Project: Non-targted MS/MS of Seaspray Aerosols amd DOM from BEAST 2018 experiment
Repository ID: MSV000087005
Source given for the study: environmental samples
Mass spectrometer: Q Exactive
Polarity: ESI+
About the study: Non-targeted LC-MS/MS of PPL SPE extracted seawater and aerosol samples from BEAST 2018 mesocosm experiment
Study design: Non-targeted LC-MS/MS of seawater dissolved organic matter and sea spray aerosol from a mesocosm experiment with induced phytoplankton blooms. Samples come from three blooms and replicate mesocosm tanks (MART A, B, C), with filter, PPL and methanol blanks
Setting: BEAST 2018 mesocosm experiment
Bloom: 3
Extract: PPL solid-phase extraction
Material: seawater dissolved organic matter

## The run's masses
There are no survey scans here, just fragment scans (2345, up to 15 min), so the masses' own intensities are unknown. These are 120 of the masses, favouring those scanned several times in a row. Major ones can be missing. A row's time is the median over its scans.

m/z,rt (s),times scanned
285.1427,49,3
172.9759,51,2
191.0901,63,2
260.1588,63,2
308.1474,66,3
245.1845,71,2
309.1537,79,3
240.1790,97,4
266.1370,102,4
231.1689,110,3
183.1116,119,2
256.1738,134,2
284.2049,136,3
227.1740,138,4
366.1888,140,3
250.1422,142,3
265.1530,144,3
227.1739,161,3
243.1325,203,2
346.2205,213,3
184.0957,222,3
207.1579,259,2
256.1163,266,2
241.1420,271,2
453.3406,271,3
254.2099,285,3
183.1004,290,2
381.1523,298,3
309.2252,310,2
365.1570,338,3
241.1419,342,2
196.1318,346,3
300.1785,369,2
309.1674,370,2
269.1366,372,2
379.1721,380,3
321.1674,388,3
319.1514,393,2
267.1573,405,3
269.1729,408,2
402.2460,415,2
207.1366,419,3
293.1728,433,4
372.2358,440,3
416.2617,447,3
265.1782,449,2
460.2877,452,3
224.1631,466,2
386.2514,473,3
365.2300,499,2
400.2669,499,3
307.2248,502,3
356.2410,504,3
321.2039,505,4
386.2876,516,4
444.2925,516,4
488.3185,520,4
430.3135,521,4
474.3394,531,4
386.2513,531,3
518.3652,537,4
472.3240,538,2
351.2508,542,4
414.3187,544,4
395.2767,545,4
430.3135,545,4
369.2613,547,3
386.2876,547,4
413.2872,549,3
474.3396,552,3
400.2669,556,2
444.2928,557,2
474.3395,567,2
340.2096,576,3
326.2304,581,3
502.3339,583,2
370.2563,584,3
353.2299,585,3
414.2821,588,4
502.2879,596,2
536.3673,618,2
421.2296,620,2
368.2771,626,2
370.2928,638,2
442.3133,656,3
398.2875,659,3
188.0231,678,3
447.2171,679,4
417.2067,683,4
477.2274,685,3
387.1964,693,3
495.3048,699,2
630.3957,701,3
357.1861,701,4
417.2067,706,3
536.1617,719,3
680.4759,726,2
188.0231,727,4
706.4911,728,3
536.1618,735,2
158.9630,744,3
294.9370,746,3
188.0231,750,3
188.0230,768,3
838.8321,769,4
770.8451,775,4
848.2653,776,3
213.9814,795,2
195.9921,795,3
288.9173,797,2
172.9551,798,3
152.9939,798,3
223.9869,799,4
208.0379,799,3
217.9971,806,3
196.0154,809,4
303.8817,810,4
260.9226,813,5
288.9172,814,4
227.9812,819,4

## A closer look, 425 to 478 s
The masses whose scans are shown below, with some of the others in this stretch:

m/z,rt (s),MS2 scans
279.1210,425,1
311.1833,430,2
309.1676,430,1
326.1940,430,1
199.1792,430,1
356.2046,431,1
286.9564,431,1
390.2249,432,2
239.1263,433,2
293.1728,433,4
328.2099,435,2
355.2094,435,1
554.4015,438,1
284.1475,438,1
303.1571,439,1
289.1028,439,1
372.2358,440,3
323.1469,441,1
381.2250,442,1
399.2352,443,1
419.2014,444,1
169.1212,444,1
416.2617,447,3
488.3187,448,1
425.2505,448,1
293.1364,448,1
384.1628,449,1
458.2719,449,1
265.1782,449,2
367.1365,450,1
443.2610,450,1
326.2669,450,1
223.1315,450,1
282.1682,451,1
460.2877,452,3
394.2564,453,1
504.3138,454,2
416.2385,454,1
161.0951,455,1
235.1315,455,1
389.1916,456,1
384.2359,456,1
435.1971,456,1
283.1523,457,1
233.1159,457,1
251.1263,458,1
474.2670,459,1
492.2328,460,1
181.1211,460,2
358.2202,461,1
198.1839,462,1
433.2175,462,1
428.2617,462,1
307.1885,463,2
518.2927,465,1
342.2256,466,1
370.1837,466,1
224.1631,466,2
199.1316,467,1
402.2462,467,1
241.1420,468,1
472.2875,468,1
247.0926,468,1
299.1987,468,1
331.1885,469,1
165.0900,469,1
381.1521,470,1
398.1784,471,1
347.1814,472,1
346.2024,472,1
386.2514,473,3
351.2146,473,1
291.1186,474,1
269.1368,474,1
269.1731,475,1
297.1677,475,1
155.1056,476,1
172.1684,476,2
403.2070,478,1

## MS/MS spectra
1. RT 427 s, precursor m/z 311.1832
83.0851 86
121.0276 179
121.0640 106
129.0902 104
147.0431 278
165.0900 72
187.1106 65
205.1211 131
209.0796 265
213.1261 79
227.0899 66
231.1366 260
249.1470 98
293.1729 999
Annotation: The ion is C17H27O5+. Estimated probability 1.00.
Annotated peaks: 83.0851 C6H11+ | 121.0276 C7H5O2+ | 121.0640 C8H9O+ | 129.0902 C7H13O2+ | 147.0431 C9H7O2+ | 165.0900 C10H13O2+ | 205.1211 C13H17O2+ | 209.0796 C11H13O4+ | 213.1261 C15H17O+ | 227.0899 C11H15O5+ (loss of C6H12) | 231.1366 C15H19O2+ | 249.1470 C15H21O3+ (loss of C2H6O2) | 293.1729 C17H25O4+ (loss of H2O)

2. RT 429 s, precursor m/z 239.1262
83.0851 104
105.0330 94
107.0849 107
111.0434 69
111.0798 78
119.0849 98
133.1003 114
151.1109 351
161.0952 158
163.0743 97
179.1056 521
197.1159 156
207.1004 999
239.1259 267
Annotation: Level 3: related to the [M+H]+ ion of Methyl jasmonate, CCC=CCC1C(=O)CCC1CC(=O)OC, with +O -H2 (+13.9793 Da). So [M+H]+ of C13H18O4. Likely change: CH2 oxidized to a carbonyl. The link is tentative.
Annotated peaks: 83.0851 C6H11+ | 105.0330 C7H5O+ | 107.0849 C8H11+ | 111.0434 C6H7O2+ | 111.0798 C7H11O+ | 119.0849 C9H11+ | 133.1003 C10H13+ | 151.1109 C10H15O+ (loss of C3H4O3) | 161.0952 C11H13O+ (loss of C2H6O3) | 163.0743 C10H11O2+ (loss of C3H8O2) | 179.1056 C11H15O2+ (loss of C2H4O2) | 207.1004 C12H15O3+ (loss of CH4O) | 239.1259 precursor

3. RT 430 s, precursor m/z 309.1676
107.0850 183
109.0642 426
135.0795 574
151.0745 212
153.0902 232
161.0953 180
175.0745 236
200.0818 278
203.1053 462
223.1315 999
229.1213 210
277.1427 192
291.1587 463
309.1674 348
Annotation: The ion is C17H25O5+. Estimated probability 0.99.
Annotated peaks: 107.0850 C8H11+ | 109.0642 C7H9O+ | 135.0795 C9H11O+ | 151.0745 C9H11O2+ | 153.0902 C9H13O2+ | 161.0953 C11H13O+ | 175.0745 C11H11O2+ | 203.1053 C13H15O2+ | 223.1315 C13H19O3+ (loss of C4H6O2) | 229.1213 C15H17O2+ | 309.1674 precursor

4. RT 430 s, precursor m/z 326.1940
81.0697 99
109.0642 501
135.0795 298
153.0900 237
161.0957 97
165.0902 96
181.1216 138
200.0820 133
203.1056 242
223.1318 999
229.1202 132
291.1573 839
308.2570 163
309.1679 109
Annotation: The ion is C17H28NO5+. Estimated probability 0.98.
Annotated peaks: 81.0697 C6H9+ | 109.0642 C7H9O+ | 135.0795 C9H11O+ | 153.0900 C9H13O2+ | 161.0957 C11H13O+ | 165.0902 C10H13O2+ | 181.1216 C11H17O2+ | 223.1318 C13H19O3+ | 229.1202 C15H17O2+ | 291.1573 C17H23O4+ (loss of H2O + NH3) | 309.1679 C17H25O5+ (loss of NH3)

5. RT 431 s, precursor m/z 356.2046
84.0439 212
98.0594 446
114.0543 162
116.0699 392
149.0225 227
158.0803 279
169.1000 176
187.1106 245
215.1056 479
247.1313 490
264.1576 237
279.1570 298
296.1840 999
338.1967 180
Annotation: The ion is C18H30NO6+. Estimated probability 0.98.
Annotated peaks: 84.0439 C4H6NO+ | 98.0594 C5H8NO+ | 114.0543 C5H8NO2+ | 116.0699 C5H10NO2+ | 149.0225 C8H5O3+ | 158.0803 C7H12NO3+ | 169.1000 C13H13+ | 187.1106 C13H15O+ | 247.1313 C15H19O3+ | 264.1576 C15H22NO3+ (loss of C3H8O3) | 279.1570 C16H23O4+ (loss of C2H7NO2) | 296.1840 C16H26NO4+ (loss of C2H4O2)

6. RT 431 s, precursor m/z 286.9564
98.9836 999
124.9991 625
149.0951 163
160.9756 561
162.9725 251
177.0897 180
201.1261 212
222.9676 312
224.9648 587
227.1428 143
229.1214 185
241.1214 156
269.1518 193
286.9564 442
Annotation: No confident match or formula.

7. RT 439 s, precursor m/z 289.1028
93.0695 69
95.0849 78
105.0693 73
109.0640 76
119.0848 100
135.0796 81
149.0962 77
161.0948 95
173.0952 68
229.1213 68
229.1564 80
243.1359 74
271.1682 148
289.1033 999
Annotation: Best ion formula, uncertain: C14H18NaO5+. Estimated probability 0.58.
Annotated peaks: 93.0695 C7H9+ | 95.0849 C7H11+ | 105.0693 C8H9+ | 109.0640 C7H9O+ | 119.0848 C9H11+ | 135.0796 C9H11O+ | 161.0948 C11H13O+ | 173.0952 C12H13O+ | 289.1033 precursor

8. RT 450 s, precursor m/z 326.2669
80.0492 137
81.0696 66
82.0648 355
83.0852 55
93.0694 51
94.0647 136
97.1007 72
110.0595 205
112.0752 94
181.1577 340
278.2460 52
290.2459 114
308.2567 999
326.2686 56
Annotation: The ion is C19H36NO3+. Estimated probability 0.99.
Annotated peaks: 80.0492 C5H6N+ | 81.0696 C6H9+ | 82.0648 C5H8N+ | 83.0852 C6H11+ | 93.0694 C7H9+ | 94.0647 C6H8N+ | 97.1007 C7H13+ | 110.0595 C6H8NO+ | 112.0752 C6H10NO+ | 181.1577 C12H21O+ | 278.2460 C18H32NO+ (loss of CH4O2) | 290.2459 C19H32NO+ (loss of 2 H2O) | 308.2567 C19H34NO2+ (loss of H2O) | 326.2686 precursor

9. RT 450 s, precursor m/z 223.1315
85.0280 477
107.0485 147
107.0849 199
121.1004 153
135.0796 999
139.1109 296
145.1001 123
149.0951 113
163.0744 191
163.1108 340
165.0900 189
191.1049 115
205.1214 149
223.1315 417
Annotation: The ion is C13H19O3+. May be an in-source fragment. Estimated probability 1.00.
Annotated peaks: 85.0280 C4H5O2+ | 107.0485 C7H7O+ | 107.0849 C8H11+ | 121.1004 C9H13+ | 135.0796 C9H11O+ (loss of C4H8O2) | 139.1109 C9H15O+ (loss of C4H4O2) | 145.1001 C11H13+ (loss of C2H6O3) | 149.0951 C10H13O+ (loss of C3H6O2) | 163.0744 C10H11O2+ (loss of C3H8O) | 163.1108 C11H15O+ (loss of C2H4O2) | 165.0900 C10H13O2+ (loss of C3H6O) | 191.1049 C12H15O2+ (loss of CH4O) | 205.1214 C13H17O2+ (loss of H2O) | 223.1315 precursor

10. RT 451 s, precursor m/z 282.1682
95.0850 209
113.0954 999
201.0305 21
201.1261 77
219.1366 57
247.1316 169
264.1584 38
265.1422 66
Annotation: The ion is C15H24NO4+. Estimated probability 1.00.
Annotated peaks: 95.0850 C7H11+ | 113.0954 C7H13O+ | 201.1261 C14H17O+ | 219.1366 C14H19O2+ (loss of CH5NO2) | 247.1316 C15H19O3+ (loss of H2O + NH3) | 265.1422 C15H21O4+ (loss of NH3)

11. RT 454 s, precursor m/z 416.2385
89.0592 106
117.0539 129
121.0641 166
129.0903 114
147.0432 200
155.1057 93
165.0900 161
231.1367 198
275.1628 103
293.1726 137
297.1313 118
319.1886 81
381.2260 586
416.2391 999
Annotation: By mass alone: 165.0900 C10H13O2+, 155.1057 C9H15O2+, 129.0903 C7H13O2+, 121.0641 C8H9O+, 117.0539 C5H9O3+, 89.0592 C4H9O2+. Possible markers: 89.0592 (polyethylene glycol unit).

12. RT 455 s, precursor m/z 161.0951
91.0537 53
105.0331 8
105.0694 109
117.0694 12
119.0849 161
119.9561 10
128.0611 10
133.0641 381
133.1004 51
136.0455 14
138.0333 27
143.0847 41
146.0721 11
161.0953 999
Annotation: The ion is C11H13O+. Estimated probability 1.00.
Annotated peaks: 91.0537 C7H7+ (loss of C4H6O) | 105.0694 C8H9+ (loss of C3H4O) | 119.0849 C9H11+ (loss of C2H2O) | 133.0641 C9H9O+ (loss of C2H4) | 133.1004 C10H13+ (loss of CO) | 143.0847 C11H11+ (loss of H2O) | 161.0953 precursor

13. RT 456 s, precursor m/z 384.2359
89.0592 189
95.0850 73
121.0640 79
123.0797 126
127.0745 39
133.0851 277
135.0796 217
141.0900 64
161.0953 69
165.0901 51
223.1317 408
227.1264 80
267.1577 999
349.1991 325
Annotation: Ion C20H34NO6+, likely [M+NH4]+ of C20H30O6; structure open. Estimated probability 0.97.
Annotated peaks: 89.0592 C4H9O2+ | 95.0850 C7H11+ | 121.0640 C8H9O+ | 123.0797 C8H11O+ | 133.0851 C6H13O3+ | 135.0796 C9H11O+ | 141.0900 C8H13O2+ | 161.0953 C11H13O+ | 165.0901 C10H13O2+ | 223.1317 C13H19O3+ | 227.1264 C12H19O4+ | 267.1577 C15H23O4+ | 349.1991 C20H29O5+ (loss of H2O + NH3)

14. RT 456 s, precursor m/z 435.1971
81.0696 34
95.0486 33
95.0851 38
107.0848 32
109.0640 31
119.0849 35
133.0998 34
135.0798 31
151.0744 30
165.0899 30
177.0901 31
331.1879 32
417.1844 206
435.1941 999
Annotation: By mass alone: 165.0899 C10H13O2+, 151.0744 C9H11O2+, 135.0798 C9H11O+, 119.0849 C9H11+, 109.0640 C7H9O+, 107.0848 C8H11+, 95.0851 C7H11+, 95.0486 C6H7O+, 81.0696 C6H9+.

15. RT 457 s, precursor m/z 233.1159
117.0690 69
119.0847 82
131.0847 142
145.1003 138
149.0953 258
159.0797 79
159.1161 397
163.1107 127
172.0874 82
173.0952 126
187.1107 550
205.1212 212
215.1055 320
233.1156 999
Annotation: The ion is C14H17O3+. Estimated probability 1.00.
Annotated peaks: 117.0690 C9H9+ | 119.0847 C9H11+ | 131.0847 C10H11+ | 145.1003 C11H13+ (loss of C3H4O3) | 149.0953 C10H13O+ (loss of C4H4O2) | 159.0797 C11H11O+ (loss of C3H6O2) | 159.1161 C12H15+ (loss of C2H2O3) | 163.1107 C11H15O+ (loss of C3H2O2) | 172.0874 C12H12O+• | 173.0952 C12H13O+ (loss of C2H4O2) | 187.1107 C13H15O+ (loss of CH2O2) | 205.1212 C13H17O2+ (loss of CO) | 215.1055 C14H15O2+ (loss of H2O) | 233.1156 precursor

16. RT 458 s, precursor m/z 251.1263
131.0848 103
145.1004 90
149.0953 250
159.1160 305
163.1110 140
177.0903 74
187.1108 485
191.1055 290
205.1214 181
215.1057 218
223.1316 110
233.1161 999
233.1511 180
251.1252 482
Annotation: The ion is C14H19O4+. Estimated probability 1.00.
Annotated peaks: 131.0848 C10H11+ | 145.1004 C11H13+ | 149.0953 C10H13O+ | 159.1160 C12H15+ (loss of C2H4O4) | 163.1110 C11H15O+ (loss of C3H4O3) | 177.0903 C11H13O2+ (loss of C3H6O2) | 187.1108 C13H15O+ (loss of CH2O2 + H2O) | 191.1055 C12H15O2+ (loss of C2H4O2) | 205.1214 C13H17O2+ (loss of CH2O2) | 215.1057 C14H15O2+ (loss of 2 H2O) | 223.1316 C13H19O3+ (loss of CO) | 233.1161 C14H17O3+ (loss of H2O) | 251.1252 precursor

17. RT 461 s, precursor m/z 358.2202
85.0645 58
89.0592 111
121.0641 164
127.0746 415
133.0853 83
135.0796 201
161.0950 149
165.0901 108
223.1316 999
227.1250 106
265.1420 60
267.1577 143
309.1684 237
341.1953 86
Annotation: The ion is C18H32NO6+. Estimated probability 0.96.
Annotated peaks: 85.0645 C5H9O+ | 89.0592 C4H9O2+ | 121.0641 C8H9O+ | 127.0746 C7H11O2+ | 133.0853 C6H13O3+ | 135.0796 C9H11O+ | 161.0950 C11H13O+ | 165.0901 C10H13O2+ | 223.1316 C13H19O3+ | 265.1420 C15H21O4+ | 267.1577 C15H23O4+ (loss of C3H9NO2) | 309.1684 C17H25O5+

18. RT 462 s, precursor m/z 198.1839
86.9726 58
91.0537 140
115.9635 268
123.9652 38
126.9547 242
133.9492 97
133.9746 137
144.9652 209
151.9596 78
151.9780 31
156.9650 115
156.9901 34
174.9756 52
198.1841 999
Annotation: Best ion formula, uncertain: C12H24NO+. The call may need more than this one scan.

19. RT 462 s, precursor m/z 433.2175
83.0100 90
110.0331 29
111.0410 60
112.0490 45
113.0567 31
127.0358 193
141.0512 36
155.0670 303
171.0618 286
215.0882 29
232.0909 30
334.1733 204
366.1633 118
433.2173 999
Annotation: Ion C22H34NaO7+, likely [M+Na]+ of C22H34O7; structure open. Another ion of the same compound would help confirm this. Estimated probability 0.90.
Annotated peaks: 83.0100 C2H4NaO2+ | 111.0410 C4H8NaO2+ | 113.0567 C4H10NaO2+ | 127.0358 C4H8NaO3+ | 141.0512 C5H10NaO3+ | 155.0670 C6H12NaO3+ | 171.0618 C6H12NaO4+ | 215.0882 C8H16NaO5+ | 334.1733 C17H27NaO5+• | 366.1633 C17H27NaO7+• | 433.2173 precursor

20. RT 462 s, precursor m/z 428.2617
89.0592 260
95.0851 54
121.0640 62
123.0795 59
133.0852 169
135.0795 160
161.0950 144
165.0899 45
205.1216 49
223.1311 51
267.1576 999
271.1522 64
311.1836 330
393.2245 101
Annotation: Elutes with scan 19, and the two masses fit one molecule, C22H34O7, as [M+Na]+ there and [M+NH4]+ here. So this ion is probably C22H38NO7+.
Annotated peaks: 89.0592 C4H9O2+ | 95.0851 C7H11+ | 121.0640 C8H9O+ | 123.0795 C8H11O+ | 133.0852 C6H13O3+ | 135.0795 C9H11O+ | 161.0950 C11H13O+ | 165.0899 C10H13O2+ | 205.1216 C13H17O2+ | 223.1311 C13H19O3+ | 267.1576 C15H23O4+ | 271.1522 C14H23O5+ | 311.1836 C17H27O5+ | 393.2245 C22H33O6+ (loss of H2O + NH3)

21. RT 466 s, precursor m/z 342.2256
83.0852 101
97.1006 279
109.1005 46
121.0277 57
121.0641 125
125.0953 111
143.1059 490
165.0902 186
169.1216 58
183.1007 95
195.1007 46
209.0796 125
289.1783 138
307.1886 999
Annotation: The ion is C18H32NO5+. Estimated probability 0.97.
Annotated peaks: 83.0852 C6H11+ | 97.1006 C7H13+ | 109.1005 C8H13+ | 121.0277 C7H5O2+ | 121.0641 C8H9O+ | 125.0953 C8H13O+ | 143.1059 C8H15O2+ | 165.0902 C10H13O2+ | 169.1216 C10H17O2+ | 183.1007 C10H15O3+ | 195.1007 C11H15O3+ | 289.1783 C18H25O3+ (loss of 2 H2O + NH3) | 307.1886 C18H27O4+ (loss of H2O + NH3)

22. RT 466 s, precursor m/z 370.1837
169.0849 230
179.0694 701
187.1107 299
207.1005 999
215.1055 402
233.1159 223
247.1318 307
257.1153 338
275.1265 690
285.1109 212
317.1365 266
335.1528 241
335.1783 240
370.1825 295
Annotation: Ion C18H28NO7+, likely [M+NH4]+ of C18H24O7; structure open. Estimated probability 0.97.
Annotated peaks: 169.0849 C9H13O3+ | 179.0694 C10H11O3+ | 187.1107 C13H15O+ | 207.1005 C12H15O3+ | 233.1159 C14H17O3+ | 247.1318 C15H19O3+ | 257.1153 C16H17O3+ | 275.1265 C16H19O4+ | 285.1109 C17H17O4+ | 317.1365 C18H21O5+ (loss of 2 H2O + NH3) | 370.1825 precursor

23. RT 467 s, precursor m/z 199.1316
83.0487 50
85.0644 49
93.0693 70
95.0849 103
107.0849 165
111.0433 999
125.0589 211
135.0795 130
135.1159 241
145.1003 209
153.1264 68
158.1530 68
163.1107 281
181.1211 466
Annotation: The ion is C11H19O3+. Estimated probability 1.00.
Annotated peaks: 83.0487 C5H7O+ | 85.0644 C5H9O+ | 93.0693 C7H9+ | 95.0849 C7H11+ | 107.0849 C8H11+ (loss of C3H8O3) | 111.0433 C6H7O2+ (loss of C5H12O) | 125.0589 C7H9O2+ (loss of C4H10O) | 135.0795 C9H11O+ | 135.1159 C10H15+ (loss of CH2O2 + H2O) | 145.1003 C11H13+ (loss of 3 H2O) | 153.1264 C10H17O+ (loss of CH2O2) | 163.1107 C11H15O+ (loss of 2 H2O) | 181.1211 C11H17O2+ (loss of H2O)

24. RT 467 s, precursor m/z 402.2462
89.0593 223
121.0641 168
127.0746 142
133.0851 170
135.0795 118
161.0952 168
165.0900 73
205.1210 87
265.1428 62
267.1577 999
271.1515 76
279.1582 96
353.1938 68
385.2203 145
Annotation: Ion C20H36NO7+, likely [M+NH4]+ of C20H32O7; structure open. Estimated probability 0.86.
Annotated peaks: 89.0593 C4H9O2+ | 121.0641 C8H9O+ | 127.0746 C7H11O2+ | 133.0851 C6H13O3+ | 135.0795 C9H11O+ | 161.0952 C11H13O+ | 165.0900 C10H13O2+ | 205.1210 C13H17O2+ | 267.1577 C15H23O4+ | 271.1515 C14H23O5+ | 353.1938 C19H29O6+ | 385.2203 C20H33O7+ (loss of NH3)

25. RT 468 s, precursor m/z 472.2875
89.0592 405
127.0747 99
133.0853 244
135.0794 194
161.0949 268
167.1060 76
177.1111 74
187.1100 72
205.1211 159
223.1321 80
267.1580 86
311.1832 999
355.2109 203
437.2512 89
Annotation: The ion is C24H42NO8+. Estimated probability 0.99.
Annotated peaks: 89.0592 C4H9O2+ | 127.0747 C7H11O2+ | 133.0853 C6H13O3+ | 135.0794 C9H11O+ | 161.0949 C11H13O+ | 167.1060 C10H15O2+ | 177.1111 C8H17O4+ | 187.1100 C13H15O+ | 205.1211 C13H17O2+ | 223.1321 C13H19O3+ | 267.1580 C15H23O4+ | 311.1832 C17H27O5+ | 355.2109 C22H29NO3+• | 437.2512 C24H37O7+ (loss of H2O + NH3)

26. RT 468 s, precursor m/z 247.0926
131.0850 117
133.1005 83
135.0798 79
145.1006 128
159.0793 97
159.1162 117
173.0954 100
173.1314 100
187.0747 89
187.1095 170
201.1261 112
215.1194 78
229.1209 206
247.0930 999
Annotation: Ion C12H16NaO4+, likely [M+Na]+ of C12H16O4; structure open. Estimated probability 0.90.
Annotated peaks: 131.0850 C10H11+ | 133.1005 C10H13+ | 135.0798 C9H11O+ | 145.1006 C11H13+ | 159.0793 C11H11O+ | 173.0954 C12H13O+ | 187.0747 C12H11O2+ | 247.0930 precursor

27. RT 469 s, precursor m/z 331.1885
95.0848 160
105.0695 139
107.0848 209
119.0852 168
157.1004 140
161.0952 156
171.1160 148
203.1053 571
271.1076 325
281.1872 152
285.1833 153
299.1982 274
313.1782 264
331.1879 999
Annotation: The ion is C20H27O4+. Estimated probability 1.00.
Annotated peaks: 95.0848 C7H11+ | 105.0695 C8H9+ | 107.0848 C8H11+ | 119.0852 C9H11+ | 157.1004 C12H13+ | 161.0952 C11H13O+ | 171.1160 C13H15+ | 203.1053 C13H15O2+ | 285.1833 C19H25O2+ (loss of CH2O2) | 313.1782 C20H25O3+ (loss of H2O) | 331.1879 precursor
Chance of each structure for C20H28O5 [M+H-H2O]+: 0.04 CC1=CC2OC(=O)C(C)=C2CCC2(C)OC2CCC(C)(OO)C=CC1 | 0.04 CC1=CC(OO)CC(C)=CC2OC(=O)C(C)=C2CCC2(C)OC2CC1 | 0.03 CC1=CCCC2(C)OC2CCC(C)(OO)C=C2OC(=O)C(C)=C2CC1 | 0.89 something else

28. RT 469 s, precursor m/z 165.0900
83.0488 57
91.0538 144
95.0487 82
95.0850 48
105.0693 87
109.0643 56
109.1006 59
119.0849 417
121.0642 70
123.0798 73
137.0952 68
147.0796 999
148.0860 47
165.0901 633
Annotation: The ion is C10H13O2+. Estimated probability 1.00.
Annotated peaks: 83.0488 C5H7O+ (loss of C5H6O) | 91.0538 C7H7+ (loss of C3H6O2) | 95.0487 C6H7O+ (loss of C4H6O) | 95.0850 C7H11+ (loss of C3H2O2) | 105.0693 C8H9+ (loss of C2H4O2) | 109.0643 C7H9O+ (loss of C3H4O) | 109.1006 C8H13+ (loss of C2O2) | 119.0849 C9H11+ (loss of CH2O2) | 121.0642 C8H9O+ (loss of C2H4O) | 123.0798 C8H11O+ (loss of C2H2O) | 137.0952 C9H13O+ (loss of CO) | 147.0796 C10H11O+ (loss of H2O) | 165.0901 precursor

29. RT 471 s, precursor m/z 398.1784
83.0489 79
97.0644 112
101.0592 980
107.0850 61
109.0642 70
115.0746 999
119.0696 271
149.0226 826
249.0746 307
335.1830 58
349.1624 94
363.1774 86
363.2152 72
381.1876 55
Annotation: Ion C19H28NO8+, likely [M+NH4]+ of C19H24O8; structure open. Estimated probability 0.97.
Annotated peaks: 83.0489 C5H7O+ | 97.0644 C6H9O+ | 101.0592 C5H9O2+ | 107.0850 C8H11+ | 109.0642 C7H9O+ | 115.0746 C6H11O2+ | 119.0696 C5H11O3+ | 149.0226 C8H5O3+ | 249.0746 C13H13O5+

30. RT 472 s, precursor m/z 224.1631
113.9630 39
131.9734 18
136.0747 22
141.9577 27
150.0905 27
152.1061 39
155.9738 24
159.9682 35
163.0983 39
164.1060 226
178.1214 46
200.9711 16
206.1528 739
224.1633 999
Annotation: Ion C13H22NO2+, likely [M+H]+ of C13H21NO2; structure open. Estimated probability 0.87.
Annotated peaks: 152.1061 C9H14NO+ (loss of C4H8O) | 164.1060 C10H14NO+ (loss of C3H8O) | 178.1214 C11H16NO+ (loss of C2H6O) | 206.1528 C13H20NO+ (loss of H2O) | 224.1633 precursor

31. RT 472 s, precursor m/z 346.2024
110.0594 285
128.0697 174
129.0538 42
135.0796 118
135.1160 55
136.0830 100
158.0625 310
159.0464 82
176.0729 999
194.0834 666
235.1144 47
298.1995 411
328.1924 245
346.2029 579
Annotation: Best ion formula, uncertain: C17H32NO4S+. Estimated probability 0.87.
Annotated peaks: 110.0594 C6H8NO+ | 128.0697 C6H10NO2+ | 129.0538 C6H9O3+ | 135.0796 C9H11O+ | 135.1160 C10H15+ | 158.0625 C7H12NOS+ | 159.0464 C7H11O2S+ | 176.0729 C7H14NO2S+ | 194.0834 C7H16NO3S+ | 235.1144 C14H19OS+ | 298.1995 C16H28NO4+ (loss of CH4S) | 328.1924 C17H30NO3S+ (loss of H2O) | 346.2029 precursor

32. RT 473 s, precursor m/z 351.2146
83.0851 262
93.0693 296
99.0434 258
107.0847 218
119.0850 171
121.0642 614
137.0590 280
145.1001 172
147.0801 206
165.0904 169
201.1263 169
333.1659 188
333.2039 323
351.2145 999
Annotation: The ion is C20H31O5+. Estimated probability 1.00.
Annotated peaks: 83.0851 C6H11+ | 93.0693 C7H9+ | 99.0434 C5H7O2+ | 107.0847 C8H11+ | 119.0850 C9H11+ | 121.0642 C8H9O+ | 137.0590 C8H9O2+ | 145.1001 C11H13+ | 147.0801 C10H11O+ | 165.0904 C10H13O2+ | 201.1263 C14H17O+ | 333.2039 C20H29O4+ (loss of H2O) | 351.2145 precursor

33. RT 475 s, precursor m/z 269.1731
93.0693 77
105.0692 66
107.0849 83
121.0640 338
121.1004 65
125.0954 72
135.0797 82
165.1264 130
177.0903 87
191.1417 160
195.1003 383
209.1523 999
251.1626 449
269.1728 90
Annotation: Ion C15H25O4+, likely [M+H]+ of C15H24O4; structure open. Estimated probability 0.91.
Annotated peaks: 93.0693 C7H9+ | 105.0692 C8H9+ | 107.0849 C8H11+ | 121.0640 C8H9O+ | 121.1004 C9H13+ | 125.0954 C8H13O+ | 135.0797 C9H11O+ | 165.1264 C11H17O+ | 191.1417 C13H19O+ (loss of C2H6O3) | 195.1003 C11H15O3+ (loss of C4H10O) | 209.1523 C13H21O2+ (loss of C2H4O2) | 251.1626 C15H23O3+ (loss of H2O) | 269.1728 precursor

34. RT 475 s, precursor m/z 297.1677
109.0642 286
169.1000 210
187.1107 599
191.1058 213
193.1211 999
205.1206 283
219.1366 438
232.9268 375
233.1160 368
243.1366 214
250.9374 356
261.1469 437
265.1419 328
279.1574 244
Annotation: Ion C16H25O5+, likely [M+H]+ of C16H24O5; structure open. Estimated probability 0.86.
Annotated peaks: 109.0642 C7H9O+ | 169.1000 C13H13+ | 187.1107 C13H15O+ | 191.1058 C12H15O2+ | 193.1211 C12H17O2+ | 205.1206 C13H17O2+ (loss of C3H8O3) | 219.1366 C14H19O2+ (loss of C2H6O3) | 233.1160 C14H17O3+ | 243.1366 C16H19O2+ (loss of 3 H2O) | 261.1469 C16H21O3+ (loss of 2 H2O) | 265.1419 C15H21O4+ (loss of CH4O) | 279.1574 C16H23O4+ (loss of H2O)

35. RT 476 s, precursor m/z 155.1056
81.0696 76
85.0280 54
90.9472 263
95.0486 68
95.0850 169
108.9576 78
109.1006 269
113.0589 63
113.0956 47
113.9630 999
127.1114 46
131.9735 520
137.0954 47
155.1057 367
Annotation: Ion C9H15O2+, likely [M+H]+ of C9H14O2; structure open. Much of the strong signal is not assigned to this ion.

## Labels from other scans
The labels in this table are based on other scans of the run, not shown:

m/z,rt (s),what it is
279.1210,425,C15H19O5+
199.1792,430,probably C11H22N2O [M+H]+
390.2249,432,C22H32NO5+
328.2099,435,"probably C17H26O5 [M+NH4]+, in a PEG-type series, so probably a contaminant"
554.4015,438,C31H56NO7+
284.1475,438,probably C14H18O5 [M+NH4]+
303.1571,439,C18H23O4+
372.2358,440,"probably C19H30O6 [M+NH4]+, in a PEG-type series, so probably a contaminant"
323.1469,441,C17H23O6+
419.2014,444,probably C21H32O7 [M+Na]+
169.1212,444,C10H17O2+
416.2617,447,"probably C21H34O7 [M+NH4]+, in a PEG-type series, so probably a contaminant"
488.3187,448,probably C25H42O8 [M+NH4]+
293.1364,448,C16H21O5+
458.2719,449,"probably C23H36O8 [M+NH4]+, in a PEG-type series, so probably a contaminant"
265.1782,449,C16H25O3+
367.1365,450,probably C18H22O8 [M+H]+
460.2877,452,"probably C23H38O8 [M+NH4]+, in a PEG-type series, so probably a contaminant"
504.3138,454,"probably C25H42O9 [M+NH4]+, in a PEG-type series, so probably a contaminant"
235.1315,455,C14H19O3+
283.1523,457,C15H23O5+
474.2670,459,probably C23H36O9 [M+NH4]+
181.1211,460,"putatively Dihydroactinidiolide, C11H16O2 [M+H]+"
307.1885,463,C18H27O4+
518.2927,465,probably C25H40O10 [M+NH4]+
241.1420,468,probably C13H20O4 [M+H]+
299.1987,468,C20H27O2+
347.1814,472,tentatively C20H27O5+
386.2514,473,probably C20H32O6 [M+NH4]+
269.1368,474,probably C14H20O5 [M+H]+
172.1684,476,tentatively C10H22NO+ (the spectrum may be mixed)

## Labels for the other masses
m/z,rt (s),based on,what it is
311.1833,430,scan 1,"C17H27O5+, in a PEG-type series, so probably a contaminant"
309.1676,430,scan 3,C17H25O5+
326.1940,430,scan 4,"C17H28NO5+, in a PEG-type series, so probably a contaminant"
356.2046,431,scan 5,C18H30NO6+
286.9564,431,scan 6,unknown
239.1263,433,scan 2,probably C13H18O4 [M+H]+
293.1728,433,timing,"probably [M+H-H2O]+ of the molecule that gives 328.2099 (C17H26O5), in a PEG-type series, so probably a contaminant"
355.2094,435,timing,"probably [M+H]+ of the molecule that gives 372.2358 (C19H30O6), in a PEG-type series, so probably a contaminant"
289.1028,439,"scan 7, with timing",probably [M+Na]+ of the molecule that gives 284.1475 (C14H18O5)
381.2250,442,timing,"probably [M+H-H2O]+ of the molecule that gives 416.2617 (C21H34O7), in a PEG-type series, so probably a contaminant"
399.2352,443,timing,"probably [M+H]+ of the molecule that gives 416.2617 (C21H34O7), in a PEG-type series, so probably a contaminant"
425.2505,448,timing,"probably [M+H-H2O]+ of the molecule that gives 460.2877 (C23H38O8), in a PEG-type series, so probably a contaminant"
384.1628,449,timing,probably [M+NH4]+ of the molecule that gives 367.1365 (C18H22O8)
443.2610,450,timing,"probably [M+H]+ of the molecule that gives 460.2877 (C23H38O8), in a PEG-type series, so probably a contaminant"
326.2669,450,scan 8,C19H36NO3+
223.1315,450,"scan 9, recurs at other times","C13H19O3+ (perhaps background, or a peak's tail)"
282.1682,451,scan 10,"C15H24NO4+, in a PEG-type series, so probably a contaminant"
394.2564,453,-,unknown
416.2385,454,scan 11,unknown
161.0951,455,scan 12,C11H13O+
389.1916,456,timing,probably [M+Na]+ of the molecule that gives 384.2359 (C20H30O6)
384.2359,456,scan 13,probably C20H30O6 [M+NH4]+
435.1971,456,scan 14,unknown
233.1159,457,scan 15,C14H17O3+
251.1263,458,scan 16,C14H19O4+
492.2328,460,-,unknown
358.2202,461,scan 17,C18H32NO6+
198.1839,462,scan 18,tentatively C12H24NO+
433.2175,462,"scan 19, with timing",probably [M+Na]+ of the molecule that gives 428.2617 (C22H34O7)
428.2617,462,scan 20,probably C22H34O7 [M+NH4]+
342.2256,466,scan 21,C18H32NO5+
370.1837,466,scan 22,probably C18H24O7 [M+NH4]+
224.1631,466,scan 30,probably C13H21NO2 [M+H]+
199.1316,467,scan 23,C11H19O3+
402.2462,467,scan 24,probably C20H32O7 [M+NH4]+
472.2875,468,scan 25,C24H42NO8+
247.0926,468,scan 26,probably C12H16O4 [M+Na]+
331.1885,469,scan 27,C20H27O4+
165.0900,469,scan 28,C10H13O2+
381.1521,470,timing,probably [M+H]+ of the molecule that gives 398.1784 (C19H24O8)
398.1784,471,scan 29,probably C19H24O8 [M+NH4]+
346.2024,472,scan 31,tentatively C17H32NO4S+
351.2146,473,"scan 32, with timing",probably [M+H-H2O]+ of the molecule that gives 386.2514 (C20H32O6)
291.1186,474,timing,probably [M+Na]+ of the molecule that gives 269.1368 (C14H20O5)
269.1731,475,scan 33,probably C15H24O4 [M+H]+
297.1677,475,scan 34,probably C16H24O5 [M+H]+
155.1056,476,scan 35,probably C9H14O2 [M+H]+ (the spectrum may be mixed)
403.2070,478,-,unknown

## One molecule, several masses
- At 435 s, 2 masses probably come from one molecule, C17H26O5, in a PEG-type series, so probably a contaminant: 328.2099 [M+NH4]+ and 293.1728 [M+H-H2O]+.
- At 438 s, 2 masses probably come from one molecule, C14H18O5: 284.1475 [M+NH4]+ and 289.1028 [M+Na]+.
- At 440 s, 2 masses probably come from one molecule, C19H30O6, in a PEG-type series, so probably a contaminant: 372.2358 [M+NH4]+ and 355.2094 [M+H]+.
- At 447 s, 3 masses probably come from one molecule, C21H34O7, in a PEG-type series, so probably a contaminant: 416.2617 [M+NH4]+, 399.2352 [M+H]+ and 381.2250 [M+H-H2O]+.
- At 450 s, 2 masses probably come from one molecule, C18H22O8: 367.1365 [M+H]+ and 384.1628 [M+NH4]+.
- At 452 s, 3 masses probably come from one molecule, C23H38O8, in a PEG-type series, so probably a contaminant: 460.2877 [M+NH4]+, 443.2610 [M+H]+ and 425.2505 [M+H-H2O]+.
- At 456 s, 2 masses probably come from one molecule, C20H30O6: 384.2359 [M+NH4]+ and 389.1916 [M+Na]+.
- At 462 s, 2 masses probably come from one molecule, C22H34O7: 428.2617 [M+NH4]+ and 433.2175 [M+Na]+.
- At 471 s, 2 masses probably come from one molecule, C19H24O8: 398.1784 [M+NH4]+ and 381.1521 [M+H]+.
- At 473 s, 2 masses probably come from one molecule, C20H32O6: 386.2514 [M+NH4]+ and 351.2146 [M+H-H2O]+.
- At 474 s, 2 masses probably come from one molecule, C14H20O5: 269.1368 [M+H]+ and 291.1186 [M+Na]+.